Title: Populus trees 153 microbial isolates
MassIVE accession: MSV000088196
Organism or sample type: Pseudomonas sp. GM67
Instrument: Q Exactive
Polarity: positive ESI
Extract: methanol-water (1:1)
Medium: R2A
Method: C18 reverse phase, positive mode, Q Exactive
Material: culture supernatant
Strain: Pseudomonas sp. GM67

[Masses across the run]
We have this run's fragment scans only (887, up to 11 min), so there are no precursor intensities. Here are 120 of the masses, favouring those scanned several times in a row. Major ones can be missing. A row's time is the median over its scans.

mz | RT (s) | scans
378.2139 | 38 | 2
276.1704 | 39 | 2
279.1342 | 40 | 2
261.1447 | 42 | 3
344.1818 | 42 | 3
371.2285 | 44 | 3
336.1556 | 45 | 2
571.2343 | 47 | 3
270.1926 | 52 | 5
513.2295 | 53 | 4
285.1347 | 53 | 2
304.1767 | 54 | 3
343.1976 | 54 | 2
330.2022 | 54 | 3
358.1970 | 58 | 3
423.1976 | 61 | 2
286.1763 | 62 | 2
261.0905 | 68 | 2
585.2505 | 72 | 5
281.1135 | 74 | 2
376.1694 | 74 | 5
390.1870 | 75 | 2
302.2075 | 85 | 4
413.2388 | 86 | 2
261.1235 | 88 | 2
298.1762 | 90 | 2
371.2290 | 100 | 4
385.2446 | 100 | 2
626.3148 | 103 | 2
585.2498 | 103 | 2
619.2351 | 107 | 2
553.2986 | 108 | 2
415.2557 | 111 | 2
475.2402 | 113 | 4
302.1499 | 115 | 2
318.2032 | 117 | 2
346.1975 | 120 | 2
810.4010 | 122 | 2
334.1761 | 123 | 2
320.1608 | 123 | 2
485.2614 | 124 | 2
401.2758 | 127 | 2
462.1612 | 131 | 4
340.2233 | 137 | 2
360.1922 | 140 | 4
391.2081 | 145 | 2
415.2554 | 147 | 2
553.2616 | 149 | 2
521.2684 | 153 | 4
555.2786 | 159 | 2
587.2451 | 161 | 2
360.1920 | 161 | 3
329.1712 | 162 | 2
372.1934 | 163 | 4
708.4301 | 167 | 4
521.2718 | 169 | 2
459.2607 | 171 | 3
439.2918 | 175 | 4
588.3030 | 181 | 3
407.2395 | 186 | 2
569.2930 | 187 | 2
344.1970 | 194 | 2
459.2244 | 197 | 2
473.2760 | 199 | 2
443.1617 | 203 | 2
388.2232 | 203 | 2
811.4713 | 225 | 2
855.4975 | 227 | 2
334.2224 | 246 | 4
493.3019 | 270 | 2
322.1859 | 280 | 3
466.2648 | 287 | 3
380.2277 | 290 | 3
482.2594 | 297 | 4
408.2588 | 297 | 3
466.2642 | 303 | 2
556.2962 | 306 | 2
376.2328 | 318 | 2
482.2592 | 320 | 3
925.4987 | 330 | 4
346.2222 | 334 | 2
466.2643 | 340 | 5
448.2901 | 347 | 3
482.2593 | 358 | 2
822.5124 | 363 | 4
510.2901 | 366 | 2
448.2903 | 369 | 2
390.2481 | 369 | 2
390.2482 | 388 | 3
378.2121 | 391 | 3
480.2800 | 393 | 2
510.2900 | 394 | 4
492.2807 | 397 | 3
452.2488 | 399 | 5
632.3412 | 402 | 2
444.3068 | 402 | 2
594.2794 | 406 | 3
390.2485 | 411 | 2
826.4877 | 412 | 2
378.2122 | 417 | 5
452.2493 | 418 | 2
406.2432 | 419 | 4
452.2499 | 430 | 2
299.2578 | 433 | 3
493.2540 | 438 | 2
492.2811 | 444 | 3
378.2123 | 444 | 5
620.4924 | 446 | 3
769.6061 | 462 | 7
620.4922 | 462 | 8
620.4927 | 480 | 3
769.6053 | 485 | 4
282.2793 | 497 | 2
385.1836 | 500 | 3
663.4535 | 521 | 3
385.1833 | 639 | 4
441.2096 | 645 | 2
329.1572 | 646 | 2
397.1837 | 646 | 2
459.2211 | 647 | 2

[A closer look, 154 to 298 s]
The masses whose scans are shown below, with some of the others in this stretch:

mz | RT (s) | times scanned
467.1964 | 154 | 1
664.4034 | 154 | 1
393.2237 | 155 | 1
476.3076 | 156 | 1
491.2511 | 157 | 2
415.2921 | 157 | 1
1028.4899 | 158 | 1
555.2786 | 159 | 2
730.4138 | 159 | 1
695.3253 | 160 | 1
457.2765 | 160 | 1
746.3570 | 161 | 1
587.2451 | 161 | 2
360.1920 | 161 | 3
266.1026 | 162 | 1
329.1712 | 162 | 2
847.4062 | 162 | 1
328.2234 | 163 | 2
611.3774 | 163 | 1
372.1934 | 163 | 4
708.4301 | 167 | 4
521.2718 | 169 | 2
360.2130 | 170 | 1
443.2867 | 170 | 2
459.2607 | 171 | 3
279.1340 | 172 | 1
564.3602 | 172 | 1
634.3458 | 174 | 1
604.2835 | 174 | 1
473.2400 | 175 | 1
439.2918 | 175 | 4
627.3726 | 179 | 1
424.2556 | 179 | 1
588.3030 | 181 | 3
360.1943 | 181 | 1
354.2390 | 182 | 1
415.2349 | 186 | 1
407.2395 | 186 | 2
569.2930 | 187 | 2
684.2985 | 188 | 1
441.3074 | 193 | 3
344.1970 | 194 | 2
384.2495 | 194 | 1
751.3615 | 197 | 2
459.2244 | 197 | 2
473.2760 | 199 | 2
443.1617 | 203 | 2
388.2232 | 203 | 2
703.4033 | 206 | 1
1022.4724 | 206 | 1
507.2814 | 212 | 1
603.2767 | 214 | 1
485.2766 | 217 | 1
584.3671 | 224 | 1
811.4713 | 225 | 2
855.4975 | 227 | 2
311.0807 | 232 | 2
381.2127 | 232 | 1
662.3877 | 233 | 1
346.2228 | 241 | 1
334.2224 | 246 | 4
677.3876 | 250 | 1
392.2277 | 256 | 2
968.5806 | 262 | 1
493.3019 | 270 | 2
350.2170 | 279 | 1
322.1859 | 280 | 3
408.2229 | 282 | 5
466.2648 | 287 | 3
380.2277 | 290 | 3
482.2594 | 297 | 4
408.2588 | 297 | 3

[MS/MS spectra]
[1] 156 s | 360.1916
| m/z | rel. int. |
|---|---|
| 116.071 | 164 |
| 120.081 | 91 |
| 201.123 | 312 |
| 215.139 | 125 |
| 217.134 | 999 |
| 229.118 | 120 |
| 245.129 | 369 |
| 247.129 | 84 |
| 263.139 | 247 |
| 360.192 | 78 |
Tentatively Pro-Pro-Phe, O=C(O)C(Cc1ccccc1)NC(=O)C1CCCN1C(=O)C1CCCN1 or a related isomer (C19H25N3O4, [M+H]+).
Fragment ions:
  360.192 C19H26N3O4+ (precursor)
  263.139 C14H19N2O3+ loss of C5H7NO
  245.129 C14H17N2O2+
  229.118 C10H17N2O4+
  217.134 C13H17N2O+
  215.139 C10H19N2O3+
  201.123 C9H17N2O3+
  120.081 C8H10N+
  116.071 C5H10NO2+

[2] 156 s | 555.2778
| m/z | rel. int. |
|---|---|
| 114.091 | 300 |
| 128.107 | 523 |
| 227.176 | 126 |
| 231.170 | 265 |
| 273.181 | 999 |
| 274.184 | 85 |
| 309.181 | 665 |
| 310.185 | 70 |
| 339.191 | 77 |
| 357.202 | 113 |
Fragments with one fitting formula: 128.107 C7H14NO+, 114.091 C6H12NO+. Formula: undetermined. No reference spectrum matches.

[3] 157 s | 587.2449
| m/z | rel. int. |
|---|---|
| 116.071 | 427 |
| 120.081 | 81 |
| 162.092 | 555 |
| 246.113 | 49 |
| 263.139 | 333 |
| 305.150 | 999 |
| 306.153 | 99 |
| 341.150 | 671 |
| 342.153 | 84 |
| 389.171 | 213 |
Ion C26H39N2O13+, likely [M+H]+ of C26H38N2O13; structure open. This scan alone may not settle the call.
Fragment ions:
  389.171 C20H25N2O6+
  305.150 C16H21N2O4+
  263.139 C14H19N2O3+
  246.113 C14H16NO3+
  162.092 C10H12NO+
  120.081 C8H10N+
  116.071 C5H10NO2+

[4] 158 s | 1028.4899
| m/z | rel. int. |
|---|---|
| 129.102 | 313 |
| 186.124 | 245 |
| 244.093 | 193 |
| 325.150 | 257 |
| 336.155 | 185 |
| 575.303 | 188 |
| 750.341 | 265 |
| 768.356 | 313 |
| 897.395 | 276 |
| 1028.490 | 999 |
Fragments with one fitting formula: 129.102 C6H13N2O+. Formula: undetermined. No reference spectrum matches.

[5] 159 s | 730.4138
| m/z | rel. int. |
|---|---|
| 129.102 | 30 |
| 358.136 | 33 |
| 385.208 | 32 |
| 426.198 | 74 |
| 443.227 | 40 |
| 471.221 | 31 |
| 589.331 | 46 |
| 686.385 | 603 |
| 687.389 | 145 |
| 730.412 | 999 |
Likely CC(C)C(NC(=O)C(NC(=O)C1CCCN1C(=O)C(N)C(C)O)C(C)C)C(=O)NC(C(=O)N1CCCC1C(=O)N1CCCC1C(=O)O)C(C)C or a close isomer (C34H57N7O9, [M+Na]+). Likely class: Polypeptides. Another ion of the same compound would help confirm this.
Fragment ions:
  730.412 C34H57N7NaO9+ (precursor)
  589.331 C27H46N6NaO7+
  426.198 C18H28N5O7+
  385.208 C17H29N4O6+
  129.102 C6H13N2O+

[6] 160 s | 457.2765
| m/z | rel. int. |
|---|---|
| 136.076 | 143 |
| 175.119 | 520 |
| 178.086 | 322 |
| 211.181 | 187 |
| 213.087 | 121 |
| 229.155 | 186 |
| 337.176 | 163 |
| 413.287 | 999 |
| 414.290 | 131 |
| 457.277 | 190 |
Losses from the precursor: CO2 to 413.287. Fragments with one fitting formula: 136.076 C8H10NO+. Formula: undetermined. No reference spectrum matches.

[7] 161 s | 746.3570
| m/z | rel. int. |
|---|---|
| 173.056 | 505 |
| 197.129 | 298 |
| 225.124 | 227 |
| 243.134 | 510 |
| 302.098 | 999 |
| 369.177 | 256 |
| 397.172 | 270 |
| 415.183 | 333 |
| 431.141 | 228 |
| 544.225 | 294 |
Ion formula probably C31H52N7O14+.
Fragment ions:
  544.225 C22H34N5O11+
  302.098 C11H16N3O7+
  243.134 C11H19N2O4+
  225.124 C11H17N2O3+
  197.129 C10H17N2O2+
  173.056 C6H9N2O4+

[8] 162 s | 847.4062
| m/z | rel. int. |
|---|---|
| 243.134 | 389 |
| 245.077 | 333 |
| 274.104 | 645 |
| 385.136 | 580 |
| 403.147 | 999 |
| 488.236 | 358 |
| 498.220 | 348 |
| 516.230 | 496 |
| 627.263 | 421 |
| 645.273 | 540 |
Formula: undetermined. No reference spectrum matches.

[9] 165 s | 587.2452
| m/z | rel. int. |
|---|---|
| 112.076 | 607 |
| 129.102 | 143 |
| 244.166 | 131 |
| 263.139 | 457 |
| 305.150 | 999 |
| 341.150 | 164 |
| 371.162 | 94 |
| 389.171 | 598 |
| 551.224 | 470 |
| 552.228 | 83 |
Ion C26H39N2O13+, likely [M+H]+ of C26H38N2O13; structure open.
Fragment ions:
  551.224 C26H35N2O11+ loss of 2 H2O
  389.171 C20H25N2O6+
  305.150 C16H21N2O4+
  263.139 C14H19N2O3+
  129.102 C6H13N2O+
  112.076 C6H10NO+

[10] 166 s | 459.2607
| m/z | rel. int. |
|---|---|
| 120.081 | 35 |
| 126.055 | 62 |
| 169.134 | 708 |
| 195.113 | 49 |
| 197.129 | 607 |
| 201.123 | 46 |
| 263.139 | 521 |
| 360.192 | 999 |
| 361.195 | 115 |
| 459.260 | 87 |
Ion C24H35N4O5+, likely [M+H]+ of C24H34N4O5; structure open.
Fragment ions:
  459.260 C24H35N4O5+ (precursor)
  360.192 C19H26N3O4+ loss of C5H9NO
  263.139 C14H19N2O3+
  201.123 C9H17N2O3+
  197.129 C10H17N2O2+
  195.113 C10H15N2O2+
  169.134 C9H17N2O+
  126.055 C6H8NO2+
Candidates for C24H34N4O5 [M+H]+, with the chance of each:
  CC(C)C(N)C(=O)N1CCCC1C(=O)N1CCCC1C(=O)NC(Cc1ccccc1)C(=O)O (in silico): 23%
  not listed: 77%

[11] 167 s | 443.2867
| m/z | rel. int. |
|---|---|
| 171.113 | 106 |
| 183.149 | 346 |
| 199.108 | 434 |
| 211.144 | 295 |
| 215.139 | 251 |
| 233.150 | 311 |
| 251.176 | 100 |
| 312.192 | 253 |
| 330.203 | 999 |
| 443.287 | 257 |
Ion C21H39N4O6+, likely [M+H]+ of C21H38N4O6; structure open.
Fragment ions:
  443.287 C21H39N4O6+ (precursor)
  330.203 C15H28N3O5+
  312.192 C15H26N3O4+
  251.176 C14H23N2O2+
  233.150 C10H21N2O4+
  215.139 C10H19N2O3+
  211.144 C11H19N2O2+
  199.108 C9H15N2O3+
  183.149 C10H19N2O+
  171.113 C8H15N2O2+

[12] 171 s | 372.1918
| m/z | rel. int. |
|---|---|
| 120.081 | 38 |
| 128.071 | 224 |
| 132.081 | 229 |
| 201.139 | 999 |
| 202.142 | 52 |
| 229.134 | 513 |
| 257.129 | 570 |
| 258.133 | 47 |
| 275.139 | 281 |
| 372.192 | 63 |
Ion C20H26N3O4+, likely [M+H]+ of C20H25N3O4; structure open.
Fragment ions:
  372.192 C20H26N3O4+ (precursor)
  275.139 C15H19N2O3+ loss of C5H7NO
  257.129 C15H17N2O2+
  229.134 C14H17N2O+
  201.139 C13H17N2+
  132.081 C9H10N+
  128.071 C6H10NO2+

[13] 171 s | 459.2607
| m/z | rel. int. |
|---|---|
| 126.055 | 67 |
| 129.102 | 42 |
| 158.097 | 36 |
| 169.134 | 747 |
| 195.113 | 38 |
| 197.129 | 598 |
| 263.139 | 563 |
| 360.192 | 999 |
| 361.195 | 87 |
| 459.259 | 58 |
Ion C24H35N4O5+, likely [M+H]+ of C24H34N4O5; structure open. Likely class: Polypeptides.
Fragment ions:
  459.259 C24H35N4O5+ (precursor)
  360.192 C19H26N3O4+ loss of C5H9NO
  263.139 C14H19N2O3+
  197.129 C10H17N2O2+
  169.134 C9H17N2O+
  129.102 C6H13N2O+
  126.055 C6H8NO2+
Candidates for C24H34N4O5 [M+H]+, with the chance of each:
  CC(C)C(N)C(=O)N1CCCC1C(=O)N1CCCC1C(=O)NC(Cc1ccccc1)C(=O)O (in silico): 23%
  not listed: 77%

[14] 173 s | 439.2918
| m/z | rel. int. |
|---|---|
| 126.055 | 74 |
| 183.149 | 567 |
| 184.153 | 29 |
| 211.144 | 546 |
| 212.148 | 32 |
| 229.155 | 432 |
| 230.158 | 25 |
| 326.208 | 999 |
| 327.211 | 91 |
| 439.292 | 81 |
Ion C22H39N4O5+, likely [M+H]+ of C22H38N4O5; structure open. Likely class: Polypeptides.
Fragment ions:
  439.292 C22H39N4O5+ (precursor)
  326.208 C16H28N3O4+
  229.155 C11H21N2O3+
  211.144 C11H19N2O2+
  183.149 C10H19N2O+
  126.055 C6H8NO2+
Candidates for C22H38N4O5 [M+H]+, with the chance of each:
  CC(C)CC(N)C(=O)N1CCCC1C(=O)N1CCCC1C(=O)NC(CC(C)C)C(=O)O: 9%
  CCC(C)C(N)C(=O)N1CCCC1C(=O)N1CCCC1C(=O)NC(CC(C)C)C(=O)O (in silico): 7%
  CCC(C)C(NC(=O)C1CCCN1C(=O)C1CCCN1C(=O)C(N)CC(C)C)C(=O)O (in silico): 4%
  CCC(C)C(N)C(=O)N1CCCC1C(=O)N1CCCC1C(=O)NC(C(=O)O)C(C)CC (in silico): 4%
  not listed: 76%

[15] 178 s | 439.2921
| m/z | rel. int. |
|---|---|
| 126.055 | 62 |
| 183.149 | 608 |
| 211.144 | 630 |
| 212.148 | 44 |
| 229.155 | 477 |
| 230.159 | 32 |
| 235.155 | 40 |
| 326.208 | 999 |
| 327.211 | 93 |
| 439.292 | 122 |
Ion C22H39N4O5+, likely [M+H]+ of C22H38N4O5; structure open.
Fragment ions:
  439.292 C22H39N4O5+ (precursor)
  326.208 C16H28N3O4+
  235.155 C12H19N4O+
  229.155 C11H21N2O3+
  211.144 C11H19N2O2+
  183.149 C10H19N2O+
  126.055 C6H8NO2+
Candidates for C22H38N4O5 [M+H]+, with the chance of each:
  CC(C)CC(N)C(=O)N1CCCC1C(=O)N1CCCC1C(=O)NC(CC(C)C)C(=O)O: 9%
  CCC(C)C(N)C(=O)N1CCCC1C(=O)N1CCCC1C(=O)NC(CC(C)C)C(=O)O (in silico): 7%
  CCC(C)C(NC(=O)C1CCCN1C(=O)C1CCCN1C(=O)C(N)CC(C)C)C(=O)O (in silico): 4%
  CCC(C)C(N)C(=O)N1CCCC1C(=O)N1CCCC1C(=O)NC(C(=O)O)C(C)CC (in silico): 4%
  not listed: 76%

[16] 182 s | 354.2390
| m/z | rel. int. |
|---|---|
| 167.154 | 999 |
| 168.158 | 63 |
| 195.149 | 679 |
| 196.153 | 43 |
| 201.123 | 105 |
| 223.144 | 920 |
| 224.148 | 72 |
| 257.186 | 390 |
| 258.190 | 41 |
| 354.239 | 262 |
Ion C18H32N3O4+, likely [M+H]+ of C18H31N3O4; structure open.
Fragment ions:
  354.239 C18H32N3O4+ (precursor)
  257.186 C13H25N2O3+ loss of C5H7NO
  223.144 C12H19N2O2+
  201.123 C9H17N2O3+
  195.149 C11H19N2O+
  167.154 C10H19N2+

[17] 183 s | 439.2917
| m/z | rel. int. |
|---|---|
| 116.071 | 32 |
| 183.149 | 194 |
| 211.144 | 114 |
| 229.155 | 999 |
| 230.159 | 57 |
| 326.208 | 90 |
Ion C22H39N4O5+, likely [M+H]+ of C22H38N4O5; structure open.
Fragment ions:
  326.208 C16H28N3O4+
  229.155 C11H21N2O3+
  211.144 C11H19N2O2+
  183.149 C10H19N2O+
Candidates for C22H38N4O5 [M+H]+, with the chance of each:
  CC(C)CC(N)C(=O)N1CCCC1C(=O)N1CCCC1C(=O)NC(CC(C)C)C(=O)O: 13%
  CCC(C)C(N)C(=O)N1CCCC1C(=O)N1CCCC1C(=O)NC(CC(C)C)C(=O)O (in silico): 6%
  CCC(C)C(N)C(=O)N1CCCC1C(=O)N1CCCC1C(=O)NC(C(=O)O)C(C)CC (in silico): 5%
  CCC(C)C(NC(=O)C1CCCN1C(=O)C1CCCN1C(=O)C(N)CC(C)C)C(=O)O (in silico): 4%
  not listed: 72%

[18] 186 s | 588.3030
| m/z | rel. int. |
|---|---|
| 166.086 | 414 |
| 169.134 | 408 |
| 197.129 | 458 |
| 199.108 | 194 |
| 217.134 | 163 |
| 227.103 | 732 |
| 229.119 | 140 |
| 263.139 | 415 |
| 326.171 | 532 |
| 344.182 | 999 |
Ion C29H42N5O8+, likely [M+H]+ of C29H41N5O8; structure open.
Fragment ions:
  344.182 C15H26N3O6+
  326.171 C15H24N3O5+
  263.139 C14H19N2O3+
  229.119 C10H17N2O4+
  227.103 C10H15N2O4+
  217.134 C13H17N2O+
  199.108 C9H15N2O3+
  197.129 C10H17N2O2+
  169.134 C9H17N2O+
  166.086 C9H12NO2+

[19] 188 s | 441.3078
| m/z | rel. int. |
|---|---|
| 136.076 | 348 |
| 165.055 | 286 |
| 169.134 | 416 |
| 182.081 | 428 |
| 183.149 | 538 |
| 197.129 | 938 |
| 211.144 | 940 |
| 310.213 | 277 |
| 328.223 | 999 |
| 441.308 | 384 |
Ion C22H41N4O5+, likely [M+H]+ of C22H40N4O5; structure open.
Fragment ions:
  441.308 C22H41N4O5+ (precursor)
  328.223 C16H30N3O4+
  310.213 C16H28N3O3+
  211.144 C11H19N2O2+
  197.129 C10H17N2O2+
  183.149 C10H19N2O+
  182.081 C9H12NO3+
  169.134 C9H17N2O+
  165.055 C9H9O3+
  136.076 C8H10NO+

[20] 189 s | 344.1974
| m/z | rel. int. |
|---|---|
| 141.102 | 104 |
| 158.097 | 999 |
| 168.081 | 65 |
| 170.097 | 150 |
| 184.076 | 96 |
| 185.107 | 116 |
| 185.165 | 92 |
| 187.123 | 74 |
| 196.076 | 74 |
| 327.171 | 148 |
Ion C19H26N3O3+, likely [M+H]+ of C19H25N3O3; structure open.
Fragment ions:
  327.171 C19H23N2O3+ loss of NH3
  196.076 C13H10NO+
  187.123 C12H15N2+
  185.165 C10H21N2O+
  185.107 C12H13N2+
  184.076 C12H10NO+
  170.097 C12H12N+
  168.081 C12H10N+
  158.097 C11H12N+
  141.102 C7H13N2O+
Candidates for C19H25N3O3 [M+H]+, with the chance of each:
  CCC(C)C(NC(=O)C1Cc2c([nH]c3ccccc23)C(C)N1)C(=O)O (in silico): 11%
  CC(C)CC(NC(=O)C1Cc2c([nH]c3ccccc23)C(C)N1)C(=O)O (in silico): 3%
  not listed: 86%

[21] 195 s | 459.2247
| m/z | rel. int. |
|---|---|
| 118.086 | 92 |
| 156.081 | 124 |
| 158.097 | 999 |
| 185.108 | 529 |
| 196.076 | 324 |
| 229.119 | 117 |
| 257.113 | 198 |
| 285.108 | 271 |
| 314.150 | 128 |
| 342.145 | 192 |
Ion C23H31N4O6+, likely [M+H]+ of C23H30N4O6; structure open.
Fragment ions:
  342.145 C18H20N3O4+
  314.150 C17H20N3O3+
  285.108 C12H17N2O6+
  257.113 C11H17N2O5+
  229.119 C10H17N2O4+
  196.076 C13H10NO+
  185.108 C12H13N2+
  158.097 C11H12N+
  156.081 C11H10N+
  118.086 C5H12NO2+

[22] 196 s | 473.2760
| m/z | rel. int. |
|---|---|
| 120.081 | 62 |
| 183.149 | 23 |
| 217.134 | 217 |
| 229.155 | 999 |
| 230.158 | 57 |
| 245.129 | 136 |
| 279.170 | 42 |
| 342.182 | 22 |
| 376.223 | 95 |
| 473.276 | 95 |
Ion C25H37N4O5+, likely [M+H]+ of C25H36N4O5; structure open. Likely class: Polypeptides.
Fragment ions:
  473.276 C25H37N4O5+ (precursor)
  376.223 C20H30N3O4+ loss of C5H7NO
  279.170 C15H23N2O3+
  245.129 C14H17N2O2+
  229.155 C11H21N2O3+
  217.134 C13H17N2O+
  120.081 C8H10N+
Candidates for C25H36N4O5 [M+H]+, with the chance of each:
  CCC(C)C(NC(=O)C1CCCN1C(=O)C(Cc1ccccc1)NC(=O)C1CCCN1)C(=O)O (in silico): 19%
  CC(C)CC(NC(=O)C1CCCN1C(=O)C(Cc1ccccc1)NC(=O)C1CCCN1)C(=O)O (in silico): 3%
  not listed: 78%

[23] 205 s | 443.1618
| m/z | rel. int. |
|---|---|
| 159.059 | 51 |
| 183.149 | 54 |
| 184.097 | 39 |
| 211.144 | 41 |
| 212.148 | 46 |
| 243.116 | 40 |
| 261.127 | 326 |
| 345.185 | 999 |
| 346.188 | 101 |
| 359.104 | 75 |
Ion C16H32N2O8PS+, likely [M+H]+ of C16H31N2O8PS; structure open. Likely class: Carboxylic acids and derivatives.
Fragment ions:
  359.104 C11H24N2O7PS+ loss of C5H8O
  345.185 C16H29N2O4S+ loss of H3PO4
  261.127 C11H21N2O3S+
  212.148 C12H22NS+
  211.144 C11H19N2O2+
  183.149 C10H19N2O+
  159.059 C6H11N2OS+
Candidates for C16H31N2O8PS [M+H]+, with the chance of each:
  CCCCC(=O)SCCNC(=O)CCNC(=O)C(O)C(C)(C)COP(=O)(O)O (in silico): 13%
  CC(C)CC(=O)SCCNC(=O)CCNC(=O)C(O)C(C)(C)COP(=O)(O)O (in silico): 6%
  not listed: 81%

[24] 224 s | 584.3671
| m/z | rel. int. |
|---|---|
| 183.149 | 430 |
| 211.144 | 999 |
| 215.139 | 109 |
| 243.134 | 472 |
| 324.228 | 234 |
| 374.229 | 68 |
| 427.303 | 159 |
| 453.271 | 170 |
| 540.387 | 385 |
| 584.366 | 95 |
Formula: undetermined. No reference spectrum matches.

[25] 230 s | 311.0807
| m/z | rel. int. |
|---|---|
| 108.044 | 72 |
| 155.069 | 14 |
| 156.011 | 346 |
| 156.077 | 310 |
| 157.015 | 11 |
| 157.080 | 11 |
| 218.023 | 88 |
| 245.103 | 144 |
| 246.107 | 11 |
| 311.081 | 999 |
C12H14N4O4S, seen as [M+H]+. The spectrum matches Sulfadimethoxine, COc1cc(NS(=O)(=O)c2ccc(N)cc2)nc(OC)n1 (MSI level 2).
Fragment ions:
  311.081 C12H15N4O4S+ (precursor)
  245.103 C12H13N4O2+ loss of H2O2S
  218.023 C6H8N3O4S+ loss of C6H7N
  156.077 C6H10N3O2+
  156.011 C6H6NO2S+
  108.044 C6H6NO+

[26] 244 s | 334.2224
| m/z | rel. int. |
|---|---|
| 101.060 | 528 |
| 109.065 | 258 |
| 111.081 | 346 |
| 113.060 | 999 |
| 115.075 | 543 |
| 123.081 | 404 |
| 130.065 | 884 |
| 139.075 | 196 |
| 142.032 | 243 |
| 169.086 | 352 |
The ion is C16H32NO6+.
Fragment ions:
  169.086 C9H13O3+
  139.075 C8H11O2+
  123.081 C8H11O+
  115.075 C6H11O2+
  113.060 C6H9O2+
  111.081 C7H11O+
  109.065 C7H9O+
  101.060 C5H9O2+

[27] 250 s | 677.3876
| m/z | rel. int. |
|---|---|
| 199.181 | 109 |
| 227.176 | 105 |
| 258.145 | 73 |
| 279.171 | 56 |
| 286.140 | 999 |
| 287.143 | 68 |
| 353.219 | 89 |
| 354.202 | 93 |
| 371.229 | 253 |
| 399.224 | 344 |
Formula: undetermined. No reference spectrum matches.

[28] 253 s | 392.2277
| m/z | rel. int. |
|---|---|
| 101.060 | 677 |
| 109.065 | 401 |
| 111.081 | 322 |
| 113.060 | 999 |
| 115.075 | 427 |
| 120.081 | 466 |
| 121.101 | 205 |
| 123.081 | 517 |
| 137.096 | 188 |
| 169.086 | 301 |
The ion is C18H34NO8+.
Fragment ions:
  169.086 C9H13O3+
  137.096 C9H13O+
  123.081 C8H11O+
  121.101 C9H13+
  115.075 C6H11O2+
  113.060 C6H9O2+
  111.081 C7H11O+
  109.065 C7H9O+
  101.060 C5H9O2+

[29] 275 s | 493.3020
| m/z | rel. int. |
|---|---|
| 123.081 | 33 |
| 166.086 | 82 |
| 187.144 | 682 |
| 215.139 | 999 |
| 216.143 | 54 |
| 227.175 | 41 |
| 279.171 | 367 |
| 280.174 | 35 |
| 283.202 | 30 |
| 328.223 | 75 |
Ion C25H41N4O6+, likely [M+H]+ of C25H40N4O6; structure open.
Fragment ions:
  328.223 C16H30N3O4+
  279.171 C15H23N2O3+
  227.175 C12H23N2O2+
  215.139 C10H19N2O3+
  187.144 C9H19N2O2+
  166.086 C9H12NO2+

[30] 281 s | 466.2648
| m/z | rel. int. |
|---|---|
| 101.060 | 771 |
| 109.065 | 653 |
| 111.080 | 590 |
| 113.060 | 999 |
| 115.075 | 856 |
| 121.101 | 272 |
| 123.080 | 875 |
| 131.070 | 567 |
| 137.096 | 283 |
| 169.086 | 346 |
Ion C21H40NO10+, likely [M+NH4]+ of C21H36O10; structure open.
Fragment ions:
  169.086 C9H13O3+
  137.096 C9H13O+
  131.070 C6H11O3+
  123.080 C8H11O+
  121.101 C9H13+
  115.075 C6H11O2+
  113.060 C6H9O2+
  111.080 C7H11O+
  109.065 C7H9O+
  101.060 C5H9O2+

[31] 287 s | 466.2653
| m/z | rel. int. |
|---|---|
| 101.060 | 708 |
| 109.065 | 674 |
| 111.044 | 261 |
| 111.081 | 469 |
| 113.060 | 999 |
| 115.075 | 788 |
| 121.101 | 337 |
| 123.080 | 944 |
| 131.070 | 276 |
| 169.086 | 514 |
Ion C21H40NO10+, likely [M+NH4]+ of C21H36O10; structure open.
Fragment ions:
  169.086 C9H13O3+
  131.070 C6H11O3+
  123.080 C8H11O+
  121.101 C9H13+
  115.075 C6H11O2+
  113.060 C6H9O2+
  111.081 C7H11O+
  111.044 C6H7O2+
  109.065 C7H9O+
  101.060 C5H9O2+

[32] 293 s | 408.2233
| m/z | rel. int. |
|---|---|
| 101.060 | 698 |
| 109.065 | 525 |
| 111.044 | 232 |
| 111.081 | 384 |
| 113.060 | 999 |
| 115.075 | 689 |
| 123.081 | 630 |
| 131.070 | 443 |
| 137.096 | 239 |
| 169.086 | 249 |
The ion is C19H30N5O5+. Possibly formed in the source.
Fragment ions:
  169.086 C9H13O3+
  137.096 C9H13O+
  131.070 C6H11O3+
  123.081 C8H11O+
  115.075 C6H11O2+
  113.060 C6H9O2+
  111.081 C7H11O+
  111.044 C6H7O2+
  109.065 C7H9O+
  101.060 C5H9O2+

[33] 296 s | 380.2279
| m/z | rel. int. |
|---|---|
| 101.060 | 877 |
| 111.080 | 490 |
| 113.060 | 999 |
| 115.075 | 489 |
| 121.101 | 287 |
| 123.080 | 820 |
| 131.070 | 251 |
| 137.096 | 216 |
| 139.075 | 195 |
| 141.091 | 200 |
The ion is C17H34NO8+. Possibly formed in the source.
Fragment ions:
  141.091 C8H13O2+
  139.075 C8H11O2+
  137.096 C9H13O+
  131.070 C6H11O3+
  123.080 C8H11O+
  121.101 C9H13+
  115.075 C6H11O2+
  113.060 C6H9O2+
  111.080 C7H11O+
  101.060 C5H9O2+

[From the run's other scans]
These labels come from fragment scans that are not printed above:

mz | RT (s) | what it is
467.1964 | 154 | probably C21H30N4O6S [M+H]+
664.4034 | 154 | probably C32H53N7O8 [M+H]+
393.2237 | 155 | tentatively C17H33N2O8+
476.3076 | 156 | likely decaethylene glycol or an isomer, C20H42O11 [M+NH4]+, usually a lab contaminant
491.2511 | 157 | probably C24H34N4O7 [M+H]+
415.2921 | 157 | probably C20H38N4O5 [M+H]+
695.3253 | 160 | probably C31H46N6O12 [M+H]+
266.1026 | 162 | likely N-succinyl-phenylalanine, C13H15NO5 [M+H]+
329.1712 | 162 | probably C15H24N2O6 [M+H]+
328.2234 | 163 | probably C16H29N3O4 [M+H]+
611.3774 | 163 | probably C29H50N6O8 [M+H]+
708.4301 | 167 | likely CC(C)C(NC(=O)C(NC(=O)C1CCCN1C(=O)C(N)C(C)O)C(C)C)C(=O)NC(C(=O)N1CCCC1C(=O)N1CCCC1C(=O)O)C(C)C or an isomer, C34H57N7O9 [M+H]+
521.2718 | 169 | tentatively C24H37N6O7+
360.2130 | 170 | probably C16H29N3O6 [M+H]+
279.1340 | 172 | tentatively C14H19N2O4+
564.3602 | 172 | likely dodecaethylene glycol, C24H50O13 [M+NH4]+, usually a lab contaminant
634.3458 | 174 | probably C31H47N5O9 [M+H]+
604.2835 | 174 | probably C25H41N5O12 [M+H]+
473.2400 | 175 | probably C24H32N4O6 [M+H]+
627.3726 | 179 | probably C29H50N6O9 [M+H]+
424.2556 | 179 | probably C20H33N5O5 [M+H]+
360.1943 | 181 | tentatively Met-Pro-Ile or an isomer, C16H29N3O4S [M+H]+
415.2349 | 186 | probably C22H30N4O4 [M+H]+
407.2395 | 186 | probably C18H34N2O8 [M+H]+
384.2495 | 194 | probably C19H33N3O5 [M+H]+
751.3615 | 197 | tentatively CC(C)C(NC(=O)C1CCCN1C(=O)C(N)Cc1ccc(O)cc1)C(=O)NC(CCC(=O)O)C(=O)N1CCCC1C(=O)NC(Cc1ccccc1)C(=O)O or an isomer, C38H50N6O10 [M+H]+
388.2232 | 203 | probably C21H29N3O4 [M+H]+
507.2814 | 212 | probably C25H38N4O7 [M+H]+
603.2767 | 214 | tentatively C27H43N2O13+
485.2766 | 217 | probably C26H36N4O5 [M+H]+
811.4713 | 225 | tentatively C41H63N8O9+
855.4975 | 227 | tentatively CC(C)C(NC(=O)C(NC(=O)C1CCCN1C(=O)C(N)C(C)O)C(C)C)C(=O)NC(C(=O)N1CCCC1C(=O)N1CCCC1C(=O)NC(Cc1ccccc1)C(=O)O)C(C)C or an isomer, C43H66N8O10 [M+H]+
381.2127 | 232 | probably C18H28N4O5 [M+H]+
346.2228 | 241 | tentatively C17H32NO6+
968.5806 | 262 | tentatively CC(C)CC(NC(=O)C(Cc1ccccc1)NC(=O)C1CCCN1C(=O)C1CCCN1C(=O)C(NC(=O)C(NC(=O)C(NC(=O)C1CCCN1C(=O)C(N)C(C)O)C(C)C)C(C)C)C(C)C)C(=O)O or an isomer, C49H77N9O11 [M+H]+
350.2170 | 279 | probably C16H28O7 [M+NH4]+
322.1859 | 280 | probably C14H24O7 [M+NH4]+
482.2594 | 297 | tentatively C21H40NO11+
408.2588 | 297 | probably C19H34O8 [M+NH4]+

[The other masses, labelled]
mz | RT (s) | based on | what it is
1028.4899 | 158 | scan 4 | no label
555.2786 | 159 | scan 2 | no label
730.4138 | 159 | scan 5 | likely CC(C)C(NC(=O)C(NC(=O)C1CCCN1C(=O)C(N)C(C)O)C(C)C)C(=O)NC(C(=O)N1CCCC1C(=O)N1CCCC1C(=O)O)C(C)C or an isomer, C34H57N7O9 [M+Na]+
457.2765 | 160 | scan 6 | no label
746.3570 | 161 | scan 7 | tentatively C31H52N7O14+
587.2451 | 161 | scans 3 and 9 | probably C26H38N2O13 [M+H]+
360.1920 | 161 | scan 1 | tentatively Pro-Pro-Phe or an isomer, C19H25N3O4 [M+H]+
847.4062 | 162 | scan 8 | no label
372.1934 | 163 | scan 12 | probably C20H25N3O4 [M+H]+
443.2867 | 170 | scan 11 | probably C21H38N4O6 [M+H]+
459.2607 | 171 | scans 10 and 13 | probably C24H34N4O5 [M+H]+
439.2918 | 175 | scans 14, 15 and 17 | probably C22H38N4O5 [M+H]+
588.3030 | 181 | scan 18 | probably C29H41N5O8 [M+H]+
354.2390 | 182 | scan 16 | probably C18H31N3O4 [M+H]+
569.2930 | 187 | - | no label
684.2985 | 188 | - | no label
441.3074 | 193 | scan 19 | probably C22H40N4O5 [M+H]+
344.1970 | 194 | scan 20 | probably C19H25N3O3 [M+H]+
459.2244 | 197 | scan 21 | probably C23H30N4O6 [M+H]+
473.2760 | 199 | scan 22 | probably C25H36N4O5 [M+H]+
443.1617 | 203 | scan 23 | probably C16H31N2O8PS [M+H]+
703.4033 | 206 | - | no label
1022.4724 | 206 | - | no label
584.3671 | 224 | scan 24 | no label
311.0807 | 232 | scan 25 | putatively Sulfadimethoxine, C12H14N4O4S [M+H]+, often an added standard
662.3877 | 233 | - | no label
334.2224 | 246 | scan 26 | C16H32NO6+
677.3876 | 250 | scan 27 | no label
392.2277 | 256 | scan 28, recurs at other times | C18H34NO8+ (perhaps background, or a peak's tail)
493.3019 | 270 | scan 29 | probably C25H40N4O6 [M+H]+
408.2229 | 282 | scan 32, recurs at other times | probably C19H30N5O5+ (perhaps background, or a peak's tail)
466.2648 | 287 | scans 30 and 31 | probably C21H36O10 [M+NH4]+
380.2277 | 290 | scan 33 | C17H34NO8+